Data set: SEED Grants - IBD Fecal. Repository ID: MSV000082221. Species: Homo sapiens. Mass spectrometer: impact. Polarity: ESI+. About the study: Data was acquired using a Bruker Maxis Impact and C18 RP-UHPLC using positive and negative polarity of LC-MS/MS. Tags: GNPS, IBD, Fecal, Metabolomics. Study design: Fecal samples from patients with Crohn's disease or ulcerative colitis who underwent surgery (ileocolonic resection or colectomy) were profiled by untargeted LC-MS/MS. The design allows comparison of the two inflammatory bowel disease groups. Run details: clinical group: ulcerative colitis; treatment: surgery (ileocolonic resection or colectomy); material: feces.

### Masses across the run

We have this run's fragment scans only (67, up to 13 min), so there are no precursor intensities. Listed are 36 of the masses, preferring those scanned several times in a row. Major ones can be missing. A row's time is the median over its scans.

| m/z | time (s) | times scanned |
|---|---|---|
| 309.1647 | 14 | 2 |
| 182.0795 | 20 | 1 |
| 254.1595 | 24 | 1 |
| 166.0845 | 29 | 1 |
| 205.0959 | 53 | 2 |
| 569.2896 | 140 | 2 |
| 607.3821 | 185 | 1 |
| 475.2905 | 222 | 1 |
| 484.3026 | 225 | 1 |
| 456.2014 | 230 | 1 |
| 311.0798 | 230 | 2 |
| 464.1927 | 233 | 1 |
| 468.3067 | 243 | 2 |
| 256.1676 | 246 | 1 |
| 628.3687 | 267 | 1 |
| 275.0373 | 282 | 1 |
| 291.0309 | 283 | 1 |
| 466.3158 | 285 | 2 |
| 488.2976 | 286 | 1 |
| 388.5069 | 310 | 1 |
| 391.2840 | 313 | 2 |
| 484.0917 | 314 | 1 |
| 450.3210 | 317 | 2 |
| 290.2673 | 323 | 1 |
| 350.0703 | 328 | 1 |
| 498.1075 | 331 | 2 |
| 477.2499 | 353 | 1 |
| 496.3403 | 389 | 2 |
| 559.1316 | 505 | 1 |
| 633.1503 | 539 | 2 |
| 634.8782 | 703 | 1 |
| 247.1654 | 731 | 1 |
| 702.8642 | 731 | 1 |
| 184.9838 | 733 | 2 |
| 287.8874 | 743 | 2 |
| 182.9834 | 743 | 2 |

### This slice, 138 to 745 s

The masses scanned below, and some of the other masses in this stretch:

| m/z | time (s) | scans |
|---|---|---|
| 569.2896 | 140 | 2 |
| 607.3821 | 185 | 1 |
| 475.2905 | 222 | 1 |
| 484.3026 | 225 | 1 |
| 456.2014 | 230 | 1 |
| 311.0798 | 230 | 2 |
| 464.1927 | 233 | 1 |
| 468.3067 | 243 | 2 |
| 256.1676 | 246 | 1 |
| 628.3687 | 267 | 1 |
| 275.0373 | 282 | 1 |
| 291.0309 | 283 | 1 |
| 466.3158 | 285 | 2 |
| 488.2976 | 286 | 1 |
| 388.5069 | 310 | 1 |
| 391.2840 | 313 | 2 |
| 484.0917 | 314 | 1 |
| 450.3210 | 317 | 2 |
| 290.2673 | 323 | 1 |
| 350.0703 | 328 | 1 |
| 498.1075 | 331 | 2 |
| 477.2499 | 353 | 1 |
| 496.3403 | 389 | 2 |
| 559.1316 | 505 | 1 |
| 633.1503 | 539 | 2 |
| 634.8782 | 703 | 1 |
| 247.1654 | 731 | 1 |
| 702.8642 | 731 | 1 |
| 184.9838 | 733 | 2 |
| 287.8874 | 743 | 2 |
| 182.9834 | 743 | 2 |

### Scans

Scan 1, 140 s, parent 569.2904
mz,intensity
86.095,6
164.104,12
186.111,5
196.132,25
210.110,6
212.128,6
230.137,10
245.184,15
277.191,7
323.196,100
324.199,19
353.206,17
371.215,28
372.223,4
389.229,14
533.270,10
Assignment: Losses from the precursor: C12H20O10 to 245.184. By mass alone: 86.095 C5H12N+. No confident formula. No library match.

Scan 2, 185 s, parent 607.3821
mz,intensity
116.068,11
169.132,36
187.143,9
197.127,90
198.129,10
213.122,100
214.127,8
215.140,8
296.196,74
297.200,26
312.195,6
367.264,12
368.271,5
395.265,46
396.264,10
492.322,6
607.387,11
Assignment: Tentatively CC(C)C(NC(=O)C1CCCN1)C(=O)NC(C(=O)NC(C(=O)N1CCCC1C(=O)N1CCCC1C(=O)O)C(C)C)C(C)C or a related isomer (C30H50N6O7, [M+H]+). Confidence 0.65. Likely class: Polypeptides.

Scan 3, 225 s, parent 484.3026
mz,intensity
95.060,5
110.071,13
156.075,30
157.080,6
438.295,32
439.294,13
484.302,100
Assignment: Losses from the precursor: CH2O2 to 438.295. By mass alone: 95.060 C5H7N2+. No confident formula. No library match.

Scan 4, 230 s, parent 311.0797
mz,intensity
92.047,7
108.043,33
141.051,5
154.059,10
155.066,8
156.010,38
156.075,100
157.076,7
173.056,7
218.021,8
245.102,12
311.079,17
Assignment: [M+H]+ of C12H14N4O4S, probably Sulfadimethoxine, COc1cc(NS(=O)(=O)c2ccc(N)cc2)nc(OC)n1. Confidence 0.79. Likely class: Benzene and substituted derivatives.
Possible structures for C12H14N4O4S [M+H]+ (probability): Sulfadimethoxine, COc1cc(NS(=O)(=O)c2ccc(N)cc2)nc(OC)n1 (0.79) | sulphamoprine, COc1cc(OC)nc(NS(=O)(=O)c2ccc(N)cc2)n1 (0.09) | Sulfadoxine, COc1ncnc(NS(=O)(=O)c2ccc(N)cc2)c1OC (0.05) | something else (0.07)

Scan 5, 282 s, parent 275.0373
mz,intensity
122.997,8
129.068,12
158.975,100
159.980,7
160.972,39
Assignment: Tentative composition C16H13Cl2+. Confidence 0.80.

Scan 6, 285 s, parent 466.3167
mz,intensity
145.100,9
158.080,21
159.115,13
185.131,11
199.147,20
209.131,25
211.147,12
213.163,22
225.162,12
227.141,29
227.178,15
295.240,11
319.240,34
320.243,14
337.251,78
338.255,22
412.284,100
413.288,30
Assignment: C26H43NO6, seen as [M+H]+. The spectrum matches glycocholic acid, CC(CCC(=O)NCC(=O)O)C1CCC2C3C(O)CC4CC(O)CCC4(C)C3CC(O)C12C (MSI level 2).

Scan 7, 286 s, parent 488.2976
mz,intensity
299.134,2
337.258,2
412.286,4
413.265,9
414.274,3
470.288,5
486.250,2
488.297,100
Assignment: Elutes with scan 6, and the two masses fit one molecule, C26H43NO6, as [M+H]+ there and [M+Na]+ here. Losses from the precursor: C2H5NO2 to 413.265. [M+Na]+ of C26H43NO6; best candidate, uncertain: glycocholic acid, CC(CCC(=O)NCC(=O)O)C1CCC2C3C(O)CC4CC(O)CCC4(C)C3CC(O)C12C. Confidence 0.55. Likely class: Steroids and steroid derivatives.
Possible structures for C26H43NO6 [M+Na]+ (probability): glycocholic acid, CC(CCC(=O)NCC(=O)O)C1CCC2C3C(O)CC4CC(O)CCC4(C)C3CC(O)C12C (0.55) | CC(CCC(=O)NCC(=O)O)C1CCC2C3CC(O)C4CC(O)CCC4(C)C3CC(O)C12C (0.04) | something else (0.41)

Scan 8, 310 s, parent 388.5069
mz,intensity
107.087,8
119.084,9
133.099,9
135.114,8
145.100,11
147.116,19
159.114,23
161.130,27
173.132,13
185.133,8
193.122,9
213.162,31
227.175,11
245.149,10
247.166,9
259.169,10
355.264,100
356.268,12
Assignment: By mass alone: 173.132 C13H17+, 147.116 C11H15+, 145.100 C11H13+, 119.084 C9H11+. No confident formula. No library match.

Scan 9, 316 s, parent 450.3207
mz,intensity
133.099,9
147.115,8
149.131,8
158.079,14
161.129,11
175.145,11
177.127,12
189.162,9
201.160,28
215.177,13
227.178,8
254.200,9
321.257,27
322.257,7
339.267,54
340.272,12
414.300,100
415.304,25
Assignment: Ion formula C26H44NO5+; adduct and structure open.

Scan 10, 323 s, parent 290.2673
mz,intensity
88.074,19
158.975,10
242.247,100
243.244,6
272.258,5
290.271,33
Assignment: C16H36NO3+; most likely C16H35NO3 as [M+H]+. No structure assigned. Confidence 0.80. Likely class: Organonitrogen compounds.
Possible structures for C16H35NO3 [M+H]+ (probability): N,N-bis(2-hydroxyethyl)dodecan-1-amine oxide, CCCCCCCCCCCC[N+]([O-])(CCO)CCO (0.46) | something else (0.54)

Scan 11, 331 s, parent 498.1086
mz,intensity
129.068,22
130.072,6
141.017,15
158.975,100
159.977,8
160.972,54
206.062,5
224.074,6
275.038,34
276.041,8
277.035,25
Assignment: Tentative composition C23H26Cl2NO7+. Confidence 0.59.
Possible structures for C23H25Cl2NO7 [M+H]+ (probability): CN(OC1OC(C(=O)O)C(O)C(O)C1O)C1CCC(c2ccc(Cl)c(Cl)c2)c2ccccc21 (0.09) | CON(C1CCC(c2ccc(Cl)c(Cl)c2)c2ccccc21)C1OC(C(=O)O)C(O)C(O)C1O (in silico) (0.07) | something else (0.84)

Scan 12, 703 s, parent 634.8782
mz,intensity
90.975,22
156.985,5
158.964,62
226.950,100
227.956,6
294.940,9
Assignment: Reads as salt cluster ion. Confidence 0.80.

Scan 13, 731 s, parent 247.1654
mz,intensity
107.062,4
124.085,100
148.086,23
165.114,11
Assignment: Tentative composition C12H19N6+. Confidence 0.74.

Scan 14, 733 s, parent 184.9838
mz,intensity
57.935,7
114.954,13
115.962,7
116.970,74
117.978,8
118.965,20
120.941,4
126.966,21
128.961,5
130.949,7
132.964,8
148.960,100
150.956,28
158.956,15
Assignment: Reads as inorganic or metal-containing ion. Confidence 0.80.

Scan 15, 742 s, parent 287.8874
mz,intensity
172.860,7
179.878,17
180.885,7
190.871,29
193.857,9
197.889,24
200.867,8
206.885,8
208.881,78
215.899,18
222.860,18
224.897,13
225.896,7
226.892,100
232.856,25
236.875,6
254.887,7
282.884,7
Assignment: Reads as inorganic or metal-containing ion. Confidence 0.80.

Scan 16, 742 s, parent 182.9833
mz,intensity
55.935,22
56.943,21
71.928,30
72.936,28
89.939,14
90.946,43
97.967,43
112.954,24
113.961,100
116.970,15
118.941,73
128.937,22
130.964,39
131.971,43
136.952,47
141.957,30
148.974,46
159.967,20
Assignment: Reads as inorganic or metal-containing ion. Confidence 0.80.

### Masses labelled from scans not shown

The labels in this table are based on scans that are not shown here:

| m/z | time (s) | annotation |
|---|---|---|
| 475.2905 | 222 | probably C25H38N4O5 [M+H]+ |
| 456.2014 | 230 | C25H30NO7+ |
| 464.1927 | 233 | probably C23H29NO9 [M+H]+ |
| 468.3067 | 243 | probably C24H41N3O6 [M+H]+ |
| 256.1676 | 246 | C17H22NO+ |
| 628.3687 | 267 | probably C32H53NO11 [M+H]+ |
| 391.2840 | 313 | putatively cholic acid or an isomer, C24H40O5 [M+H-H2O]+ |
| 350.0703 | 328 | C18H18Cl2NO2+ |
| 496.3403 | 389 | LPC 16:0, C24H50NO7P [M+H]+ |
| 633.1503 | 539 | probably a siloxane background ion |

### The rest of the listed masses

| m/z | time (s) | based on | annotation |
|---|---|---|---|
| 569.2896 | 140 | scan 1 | unknown |
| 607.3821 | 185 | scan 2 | tentatively CC(C)C(NC(=O)C1CCCN1)C(=O)NC(C(=O)NC(C(=O)N1CCCC1C(=O)N1CCCC1C(=O)O)C(C)C)C(C)C or an isomer, C30H50N6O7 [M+H]+ |
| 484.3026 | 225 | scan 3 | unknown |
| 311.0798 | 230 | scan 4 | likely Sulfadimethoxine, C12H14N4O4S [M+H]+, often an added standard |
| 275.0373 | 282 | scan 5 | tentatively C16H13Cl2+ |
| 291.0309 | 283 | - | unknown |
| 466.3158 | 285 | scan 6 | putatively glycocholic acid, C26H43NO6 [M+H]+ |
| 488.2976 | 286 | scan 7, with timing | probably [M+Na]+ of the molecule that gives 466.3158 (putatively glycocholic acid) |
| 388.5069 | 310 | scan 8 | unknown |
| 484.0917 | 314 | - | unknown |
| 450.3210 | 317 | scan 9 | probably C26H44NO5+ |
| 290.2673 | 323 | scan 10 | probably C16H35NO3 [M+H]+ |
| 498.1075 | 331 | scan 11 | tentatively C23H26Cl2NO7+ |
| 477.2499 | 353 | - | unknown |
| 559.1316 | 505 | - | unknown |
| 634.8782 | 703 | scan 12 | probably a salt cluster ion |
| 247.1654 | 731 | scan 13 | tentatively C12H19N6+ |
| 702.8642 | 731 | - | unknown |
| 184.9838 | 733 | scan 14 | probably an inorganic or metal-containing ion |
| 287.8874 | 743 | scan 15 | probably an inorganic or metal-containing ion |
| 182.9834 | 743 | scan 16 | probably an inorganic or metal-containing ion |

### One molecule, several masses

- At 285 s, 2 masses probably come from one molecule, putatively glycocholic acid (C26H43NO6): 466.3158 [M+H]+ and 488.2976 [M+Na]+.